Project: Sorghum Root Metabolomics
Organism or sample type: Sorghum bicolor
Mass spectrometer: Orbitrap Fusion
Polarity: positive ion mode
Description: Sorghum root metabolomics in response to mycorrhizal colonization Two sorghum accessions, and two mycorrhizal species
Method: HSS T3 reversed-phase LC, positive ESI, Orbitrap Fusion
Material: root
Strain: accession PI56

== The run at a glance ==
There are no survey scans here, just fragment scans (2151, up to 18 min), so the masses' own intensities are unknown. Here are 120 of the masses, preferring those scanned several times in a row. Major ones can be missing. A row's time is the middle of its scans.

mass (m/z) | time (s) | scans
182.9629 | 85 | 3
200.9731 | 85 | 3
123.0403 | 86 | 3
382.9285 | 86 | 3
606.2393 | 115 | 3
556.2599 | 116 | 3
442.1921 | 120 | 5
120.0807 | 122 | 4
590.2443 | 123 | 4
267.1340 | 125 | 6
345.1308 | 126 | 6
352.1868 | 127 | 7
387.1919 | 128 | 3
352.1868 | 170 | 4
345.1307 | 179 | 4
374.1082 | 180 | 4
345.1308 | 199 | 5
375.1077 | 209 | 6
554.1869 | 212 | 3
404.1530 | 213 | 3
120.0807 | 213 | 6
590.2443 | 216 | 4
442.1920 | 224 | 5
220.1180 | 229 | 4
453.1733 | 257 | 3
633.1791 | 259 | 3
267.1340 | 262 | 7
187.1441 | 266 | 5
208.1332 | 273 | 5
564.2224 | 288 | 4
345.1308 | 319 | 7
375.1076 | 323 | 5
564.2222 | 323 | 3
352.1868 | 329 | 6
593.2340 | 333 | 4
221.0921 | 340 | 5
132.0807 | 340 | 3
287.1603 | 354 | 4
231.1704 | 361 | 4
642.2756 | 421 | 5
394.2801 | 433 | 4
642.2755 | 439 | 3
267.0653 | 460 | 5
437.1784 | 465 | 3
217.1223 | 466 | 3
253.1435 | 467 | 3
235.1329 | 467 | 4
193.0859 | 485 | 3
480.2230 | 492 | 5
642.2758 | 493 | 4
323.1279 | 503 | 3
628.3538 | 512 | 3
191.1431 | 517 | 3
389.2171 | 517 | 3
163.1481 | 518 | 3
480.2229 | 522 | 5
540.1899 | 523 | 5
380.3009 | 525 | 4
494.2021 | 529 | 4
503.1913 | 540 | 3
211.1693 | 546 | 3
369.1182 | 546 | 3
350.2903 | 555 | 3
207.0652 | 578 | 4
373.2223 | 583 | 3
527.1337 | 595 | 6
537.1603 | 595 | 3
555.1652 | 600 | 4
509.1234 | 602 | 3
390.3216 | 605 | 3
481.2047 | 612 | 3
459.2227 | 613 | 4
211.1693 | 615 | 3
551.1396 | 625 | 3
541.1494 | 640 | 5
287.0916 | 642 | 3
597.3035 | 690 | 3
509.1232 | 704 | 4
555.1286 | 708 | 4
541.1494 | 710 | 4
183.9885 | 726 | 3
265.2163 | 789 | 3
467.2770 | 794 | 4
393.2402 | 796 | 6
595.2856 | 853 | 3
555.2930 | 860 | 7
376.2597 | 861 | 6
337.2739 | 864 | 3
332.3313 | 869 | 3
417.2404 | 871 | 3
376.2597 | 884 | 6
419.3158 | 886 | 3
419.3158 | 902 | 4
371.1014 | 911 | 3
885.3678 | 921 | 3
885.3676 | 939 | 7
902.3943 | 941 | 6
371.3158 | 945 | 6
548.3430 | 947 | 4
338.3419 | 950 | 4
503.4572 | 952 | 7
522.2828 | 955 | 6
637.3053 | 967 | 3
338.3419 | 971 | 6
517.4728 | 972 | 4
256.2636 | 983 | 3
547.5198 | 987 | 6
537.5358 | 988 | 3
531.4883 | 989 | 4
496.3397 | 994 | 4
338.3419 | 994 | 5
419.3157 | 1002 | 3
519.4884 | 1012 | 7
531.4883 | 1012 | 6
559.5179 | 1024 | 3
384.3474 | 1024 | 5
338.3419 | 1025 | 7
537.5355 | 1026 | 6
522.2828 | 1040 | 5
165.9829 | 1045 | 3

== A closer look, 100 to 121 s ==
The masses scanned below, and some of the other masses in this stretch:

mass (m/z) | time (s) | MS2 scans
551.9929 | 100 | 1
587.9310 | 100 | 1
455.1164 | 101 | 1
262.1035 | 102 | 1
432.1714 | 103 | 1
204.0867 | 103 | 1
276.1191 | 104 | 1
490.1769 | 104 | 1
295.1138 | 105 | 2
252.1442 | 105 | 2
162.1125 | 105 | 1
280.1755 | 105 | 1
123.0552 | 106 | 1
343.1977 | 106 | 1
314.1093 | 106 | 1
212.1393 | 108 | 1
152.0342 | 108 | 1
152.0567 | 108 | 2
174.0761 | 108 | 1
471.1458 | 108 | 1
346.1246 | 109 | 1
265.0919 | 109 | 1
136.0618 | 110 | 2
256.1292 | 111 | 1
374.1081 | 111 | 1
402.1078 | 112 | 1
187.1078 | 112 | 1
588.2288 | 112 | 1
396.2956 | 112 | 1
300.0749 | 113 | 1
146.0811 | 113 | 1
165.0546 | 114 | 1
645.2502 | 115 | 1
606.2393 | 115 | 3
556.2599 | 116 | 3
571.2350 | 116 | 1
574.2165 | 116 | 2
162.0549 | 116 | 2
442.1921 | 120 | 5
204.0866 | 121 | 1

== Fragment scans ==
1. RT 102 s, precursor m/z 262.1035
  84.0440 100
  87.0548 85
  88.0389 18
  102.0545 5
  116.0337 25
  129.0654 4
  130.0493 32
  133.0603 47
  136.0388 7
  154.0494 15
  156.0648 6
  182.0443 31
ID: Tentatively gamma-Glutamylasparagine, NC(=O)CC(NC(=O)CCC(N)C(=O)O)C(=O)O (C9H15N3O6, [M+H]+). (p = 0.69). Class: Carboxylic acids and derivatives.
Annotated peaks:
- 84.0440 = C4H6NO+
- 87.0548 = C3H7N2O+
- 88.0389 = C3H6NO2+
- 102.0545 = C4H8NO2+
- 116.0337 = C4H6NO3+
- 129.0654 = C5H9N2O2+
- 130.0493 = C5H8NO3+
- 133.0603 = C4H9N2O3+
- 136.0388 = C7H6NO2+
- 154.0494 = C7H8NO3+
- 156.0648 = C7H10NO3+
- 182.0443 = C8H8NO4+
Possible structures for C9H15N3O6 [M+H]+ (probability):
- gamma-Glutamylasparagine, NC(=O)CC(NC(=O)CCC(N)C(=O)O)C(=O)O (69%)
- glu-asn, NC(=O)CC(NC(=O)C(N)CCC(=O)O)C(=O)O (3%)
- something else (28%)

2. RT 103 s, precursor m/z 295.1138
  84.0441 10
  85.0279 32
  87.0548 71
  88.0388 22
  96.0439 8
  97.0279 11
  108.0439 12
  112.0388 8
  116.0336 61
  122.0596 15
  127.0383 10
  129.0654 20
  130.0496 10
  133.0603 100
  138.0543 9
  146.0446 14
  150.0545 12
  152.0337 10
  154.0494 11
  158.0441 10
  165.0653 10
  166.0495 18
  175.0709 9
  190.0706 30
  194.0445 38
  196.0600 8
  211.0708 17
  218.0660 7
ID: Likely formula C10H18N2O8 ([M+H]+, ion C10H19N2O8+). (p = 1.00).
Annotated peaks:
- 84.0441 = C4H6NO+
- 85.0279 = C4H5O2+
- 87.0548 = C3H7N2O+
- 88.0388 = C3H6NO2+
- 96.0439 = C5H6NO+
- 97.0279 = C5H5O2+
- 108.0439 = C6H6NO+
- 112.0388 = C5H6NO2+
- 116.0336 = C4H6NO3+
- 122.0596 = C7H8NO+
- 127.0383 = C6H7O3+
- 129.0654 = C5H9N2O2+
- 130.0496 = C5H8NO3+
- 133.0603 = C4H9N2O3+
- 138.0543 = C7H8NO2+
- 146.0446 = C5H8NO4+
- 150.0545 = C8H8NO2+
- 152.0337 = C7H6NO3+
- 154.0494 = C7H8NO3+
- 158.0441 = C6H8NO4+
- 165.0653 = C8H9N2O2+
- 166.0495 = C8H8NO3+
- 175.0709 = C6H11N2O4+
- 190.0706 = C7H12NO5+
- 194.0445 = C9H8NO4+
- 196.0600 = C9H10NO4+
- 211.0708 = C9H11N2O4+
- 218.0660 = C8H12NO6+ (C2H7NO2 lost)
Possible structures for C10H18N2O8 [M+H]+ (probability):
- NC(=O)CC(NC1OC(CO)C(O)C(O)C1O)C(=O)O (14%)
- something else (86%)

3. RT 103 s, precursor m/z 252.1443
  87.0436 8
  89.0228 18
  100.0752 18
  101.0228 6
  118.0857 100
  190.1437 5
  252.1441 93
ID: Tentative composition C10H22NO6+. (p = 0.60).
Annotated peaks:
- 87.0436 = C4H7O2+
- 89.0228 = C3H5O3+
- 100.0752 = C5H10NO+
- 101.0228 = C4H5O3+
- 118.0857 = C5H12NO2+
- 190.1437 = C9H20NO3+ (CH2O3 lost)
- 252.1441 = C10H22NO6+ (precursor)

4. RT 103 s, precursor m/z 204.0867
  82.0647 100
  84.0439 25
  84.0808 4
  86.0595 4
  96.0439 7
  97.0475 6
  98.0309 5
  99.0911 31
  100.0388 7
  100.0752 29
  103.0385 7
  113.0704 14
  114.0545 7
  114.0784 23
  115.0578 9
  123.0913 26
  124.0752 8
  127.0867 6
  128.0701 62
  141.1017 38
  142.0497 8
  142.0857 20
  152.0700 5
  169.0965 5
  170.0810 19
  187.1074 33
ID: Ion formula C8H14NO5+; adduct and structure open. (p = 0.99).
Annotated peaks:
- 82.0647 = C5H8N+
- 84.0439 = C4H6NO+
- 84.0808 = C5H10N+
- 86.0595 = C4H8NO+
- 96.0439 = C5H6NO+
- 100.0388 = C4H6NO2+
- 100.0752 = C5H10NO+
- 103.0385 = C4H7O3+
- 114.0545 = C5H8NO2+ (C3H6O3 lost)
- 124.0752 = C7H10NO+ (CH4O4 lost)
- 128.0701 = C6H10NO2+ (C2H4O3 lost)
- 142.0497 = C6H8NO3+ (C2H6O2 lost)
- 142.0857 = C7H12NO2+ (CH2O3 lost)

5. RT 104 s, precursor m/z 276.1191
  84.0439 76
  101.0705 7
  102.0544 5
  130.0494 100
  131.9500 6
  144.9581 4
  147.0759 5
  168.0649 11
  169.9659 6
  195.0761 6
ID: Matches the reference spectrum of gamma-Glutamylglutamine. Formula C10H17N3O6, ion [M+H]+, structure C(CCC(N)=O)(NC(=O)CCC(N)C(=O)O)C(=O)O.
Annotated peaks:
- 84.0439 = C4H6NO+
- 101.0705 = C4H9N2O+
- 130.0494 = C5H8NO3+
- 147.0759 = C5H11N2O3+
- 168.0649 = C8H10NO3+

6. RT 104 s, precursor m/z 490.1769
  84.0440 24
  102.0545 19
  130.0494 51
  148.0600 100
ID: Likely magnesium adduct ion: MgC17H30N4O11+. (p = 0.56)

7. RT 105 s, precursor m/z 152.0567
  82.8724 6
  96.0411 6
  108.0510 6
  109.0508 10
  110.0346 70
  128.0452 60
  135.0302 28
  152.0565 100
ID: Ion formula C5H6N5O+; adduct and structure open. (p = 1.00).
Annotated peaks:
- 109.0508 = C4H5N4+ (HNCO lost)
- 110.0346 = C4H4N3O+ (CH2N2 lost)
- 135.0302 = C5H3N4O+ (NH3 lost)
- 152.0565 = C5H6N5O+ (precursor)

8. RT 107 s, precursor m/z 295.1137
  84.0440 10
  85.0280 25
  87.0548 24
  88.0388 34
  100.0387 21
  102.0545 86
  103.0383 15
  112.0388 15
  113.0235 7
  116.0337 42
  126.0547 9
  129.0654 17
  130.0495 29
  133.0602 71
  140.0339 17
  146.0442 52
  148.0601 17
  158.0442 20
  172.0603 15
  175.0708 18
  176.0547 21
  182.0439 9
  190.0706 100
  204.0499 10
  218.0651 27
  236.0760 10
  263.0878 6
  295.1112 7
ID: Likely formula C10H18N2O8 ([M+H]+, ion C10H19N2O8+). (p = 1.00).
Annotated peaks:
- 84.0440 = C4H6NO+
- 85.0280 = C4H5O2+
- 87.0548 = C3H7N2O+
- 88.0388 = C3H6NO2+
- 100.0387 = C4H6NO2+
- 102.0545 = C4H8NO2+
- 103.0383 = C4H7O3+
- 112.0388 = C5H6NO2+
- 113.0235 = C5H5O3+
- 116.0337 = C4H6NO3+
- 126.0547 = C6H8NO2+
- 129.0654 = C5H9N2O2+
- 130.0495 = C5H8NO3+
- 133.0602 = C4H9N2O3+
- 140.0339 = C6H6NO3+
- 146.0442 = C5H8NO4+
- 148.0601 = C5H10NO4+
- 158.0442 = C6H8NO4+
- 172.0603 = C7H10NO4+
- 175.0708 = C6H11N2O4+
- 176.0547 = C6H10NO5+
- 182.0439 = C8H8NO4+
- 190.0706 = C7H12NO5+
- 204.0499 = C7H10NO6+ (C3H9NO2 lost)
- 218.0651 = C8H12NO6+ (C2H7NO2 lost)
- 236.0760 = C8H14NO7+ (C2H5NO lost)
- 295.1112 = C10H19N2O8+ (precursor)

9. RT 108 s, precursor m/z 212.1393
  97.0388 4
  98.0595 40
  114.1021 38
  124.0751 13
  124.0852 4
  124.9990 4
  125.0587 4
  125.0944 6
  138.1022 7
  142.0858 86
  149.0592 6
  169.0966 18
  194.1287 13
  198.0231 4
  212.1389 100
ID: Ion formula C10H18N3O2+; adduct and structure open. (p = 0.99).
Annotated peaks:
- 97.0388 = C4H5N2O+
- 98.0595 = C5H8NO+
- 114.1021 = C5H12N3+ (C5H6O2 lost)
- 124.0751 = C7H10NO+ (C3H8N2O lost)
- 125.0587 = C7H9O2+ (C3H9N3 lost)
- 138.1022 = C7H12N3+ (C3H6O2 lost)
- 142.0858 = C7H12NO2+ (C3H6N2 lost)
- 169.0966 = C8H13N2O2+ (C2H5N lost)
- 194.1287 = C10H16N3O+ (H2O lost)
- 212.1389 = C10H18N3O2+ (precursor)

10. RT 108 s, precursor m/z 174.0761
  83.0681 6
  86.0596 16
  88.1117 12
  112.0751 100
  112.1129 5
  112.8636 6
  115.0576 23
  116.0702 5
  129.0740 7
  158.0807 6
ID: Likely formula C7H11NO4 ([M+H]+, ion C7H12NO4+). (p = 0.92).
Annotated peaks:
- 86.0596 = C4H8NO+ (C3H4O3 lost)
- 112.0751 = C6H10NO+ (CH2O3 lost)
- 116.0702 = C5H10NO2+ (C2H2O2 lost)

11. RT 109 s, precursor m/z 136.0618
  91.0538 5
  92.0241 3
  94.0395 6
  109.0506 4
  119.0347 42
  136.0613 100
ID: Ion formula C5H6N5+; adduct and structure open. (p = 1.00).
Annotated peaks:
- 92.0241 = C4H2N3+ (CH4N2 lost)
- 94.0395 = C4H4N3+ (CH2N2 lost)
- 109.0506 = C4H5N4+ (HCN lost)
- 119.0347 = C5H3N4+ (NH3 lost)
- 136.0613 = C5H6N5+ (precursor)

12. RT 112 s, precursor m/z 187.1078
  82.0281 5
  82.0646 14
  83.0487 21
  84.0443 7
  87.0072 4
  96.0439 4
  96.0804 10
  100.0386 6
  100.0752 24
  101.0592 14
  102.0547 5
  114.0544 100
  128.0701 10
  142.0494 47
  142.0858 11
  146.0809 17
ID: Ion formula C8H15N2O3+; adduct and structure open. (p = 0.99).
Annotated peaks:
- 82.0281 = C4H4NO+
- 82.0646 = C5H8N+
- 83.0487 = C5H7O+
- 84.0443 = C4H6NO+
- 87.0072 = C3H3O3+
- 96.0439 = C5H6NO+ (C3H9NO2 lost)
- 96.0804 = C6H10N+ (C2H5NO3 lost)
- 100.0386 = C4H6NO2+ (C4H9NO lost)
- 100.0752 = C5H10NO+ (C3H5NO2 lost)
- 101.0592 = C5H9O2+ (C3H6N2O lost)
- 102.0547 = C4H8NO2+ (C4H7NO lost)
- 114.0544 = C5H8NO2+ (C3H7NO lost)
- 128.0701 = C6H10NO2+ (C2H5NO lost)
- 142.0494 = C6H8NO3+ (C2H7N lost)
- 142.0858 = C7H12NO2+ (CH3NO lost)
- 146.0809 = C6H12NO3+ (C2H3N lost)

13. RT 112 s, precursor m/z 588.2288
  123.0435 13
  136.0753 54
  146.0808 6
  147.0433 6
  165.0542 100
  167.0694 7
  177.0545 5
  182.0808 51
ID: Tentative composition C26H38NO14+. Another ion of the same compound would help confirm this. (p = 0.78).
Annotated peaks:
- 123.0435 = C7H7O2+
- 136.0753 = C8H10NO+
- 146.0808 = C6H12NO3+
- 147.0433 = C9H7O2+
- 165.0542 = C9H9O3+
- 167.0694 = C9H11O3+
- 177.0545 = C10H9O3+
- 182.0808 = C9H12NO3+

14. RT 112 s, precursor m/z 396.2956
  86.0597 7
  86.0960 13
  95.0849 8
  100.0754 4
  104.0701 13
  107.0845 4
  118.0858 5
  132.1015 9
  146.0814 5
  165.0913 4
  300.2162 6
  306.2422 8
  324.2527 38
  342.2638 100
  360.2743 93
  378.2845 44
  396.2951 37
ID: Neutral losses: H2O to 378.2845, 2 H2O to 360.2743. Low-mass fragments fit 132.1015 C6H14NO2+, 104.0701 C4H10NO2+, 95.0849 C7H11+, 86.0960 C5H12N+, 86.0597 C4H8NO+.

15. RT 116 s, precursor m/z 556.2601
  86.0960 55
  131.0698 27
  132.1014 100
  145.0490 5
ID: Tentative composition C23H42NO14+. (p = 0.81).
Annotated peaks:
- 86.0960 = C5H12N+
- 131.0698 = C6H11O3+
- 132.1014 = C6H14NO2+
- 145.0490 = C6H9O4+

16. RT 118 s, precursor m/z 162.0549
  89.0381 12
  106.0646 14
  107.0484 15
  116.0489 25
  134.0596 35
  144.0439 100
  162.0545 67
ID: Likely formula C9H7NO2 ([M+H]+, ion C9H8NO2+). (p = 0.95).
Annotated peaks:
- 89.0381 = C7H5+ (C2H3NO2 lost)
- 106.0646 = C7H8N+ (C2O2 lost)
- 107.0484 = C7H7O+ (C2HNO lost)
- 116.0489 = C8H6N+ (CH2O2 lost)
- 134.0596 = C8H8NO+ (CO lost)
- 144.0439 = C9H6NO+ (H2O lost)
- 162.0545 = C9H8NO2+ (precursor)
Possible structures for C9H7NO2 [M+H]+ (probability):
- 2,4-Quinolinediol, Oc1cc(O)c2ccccc2n1 (13%)
- 2,8-Quinolinediol, O=c1ccc2cccc(O)c2[nH]1 (6%)
- quinoline-2,6-diol, Oc1ccc2nc(O)ccc2c1 (4%)
- 7-hydroxy-1H-quinolin-2-one, O=c1ccc2ccc(O)cc2[nH]1 (4%)
- something else (73%)

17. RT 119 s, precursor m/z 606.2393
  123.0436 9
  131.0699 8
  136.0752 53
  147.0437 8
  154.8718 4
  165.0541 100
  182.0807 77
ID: Tentative composition C26H40NO15+. (p = 0.79).
Annotated peaks:
- 123.0436 = C7H7O2+
- 131.0699 = C6H11O3+
- 136.0752 = C8H10NO+
- 147.0437 = C9H7O2+
- 165.0541 = C9H9O3+
- 182.0807 = C9H12NO3+

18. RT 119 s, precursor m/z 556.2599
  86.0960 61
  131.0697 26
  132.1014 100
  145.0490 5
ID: Tentative composition C23H42NO14+. (p = 0.81).
Annotated peaks:
- 86.0960 = C5H12N+
- 131.0697 = C6H11O3+
- 132.1014 = C6H14NO2+
- 145.0490 = C6H9O4+

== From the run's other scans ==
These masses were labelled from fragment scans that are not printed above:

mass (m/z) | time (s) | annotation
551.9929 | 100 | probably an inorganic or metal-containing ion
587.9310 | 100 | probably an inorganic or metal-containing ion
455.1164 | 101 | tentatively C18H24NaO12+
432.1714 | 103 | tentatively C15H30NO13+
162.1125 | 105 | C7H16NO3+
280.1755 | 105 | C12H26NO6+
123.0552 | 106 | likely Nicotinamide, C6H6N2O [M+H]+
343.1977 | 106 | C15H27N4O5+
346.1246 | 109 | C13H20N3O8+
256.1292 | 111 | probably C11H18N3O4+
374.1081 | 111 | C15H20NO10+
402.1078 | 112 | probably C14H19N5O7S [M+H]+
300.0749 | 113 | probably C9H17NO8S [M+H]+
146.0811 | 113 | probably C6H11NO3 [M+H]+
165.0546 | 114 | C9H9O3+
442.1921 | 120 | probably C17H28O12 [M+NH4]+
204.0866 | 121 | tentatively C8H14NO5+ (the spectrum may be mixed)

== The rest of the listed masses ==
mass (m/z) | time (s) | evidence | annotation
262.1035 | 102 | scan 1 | tentatively gamma-Glutamylasparagine, C9H15N3O6 [M+H]+
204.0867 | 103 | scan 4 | C8H14NO5+
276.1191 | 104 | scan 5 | putatively gamma-Glutamylglutamine, C10H17N3O6 [M+H]+
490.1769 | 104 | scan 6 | probably a magnesium adduct ion
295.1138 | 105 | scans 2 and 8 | probably C10H18N2O8 [M+H]+
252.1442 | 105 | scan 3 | tentatively C10H22NO6+
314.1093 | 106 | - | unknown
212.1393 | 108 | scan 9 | C10H18N3O2+
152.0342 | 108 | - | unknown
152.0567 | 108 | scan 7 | C5H6N5O+
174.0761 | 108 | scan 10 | probably C7H11NO4 [M+H]+
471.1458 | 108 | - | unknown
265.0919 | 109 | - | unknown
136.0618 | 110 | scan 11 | C5H6N5+
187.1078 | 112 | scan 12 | C8H15N2O3+
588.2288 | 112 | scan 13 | tentatively C26H38NO14+
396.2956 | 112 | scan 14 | unknown
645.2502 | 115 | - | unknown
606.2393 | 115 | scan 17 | tentatively C26H40NO15+
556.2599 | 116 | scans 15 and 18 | tentatively C23H42NO14+
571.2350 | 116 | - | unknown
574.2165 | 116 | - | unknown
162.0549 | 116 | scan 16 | probably C9H7NO2 [M+H]+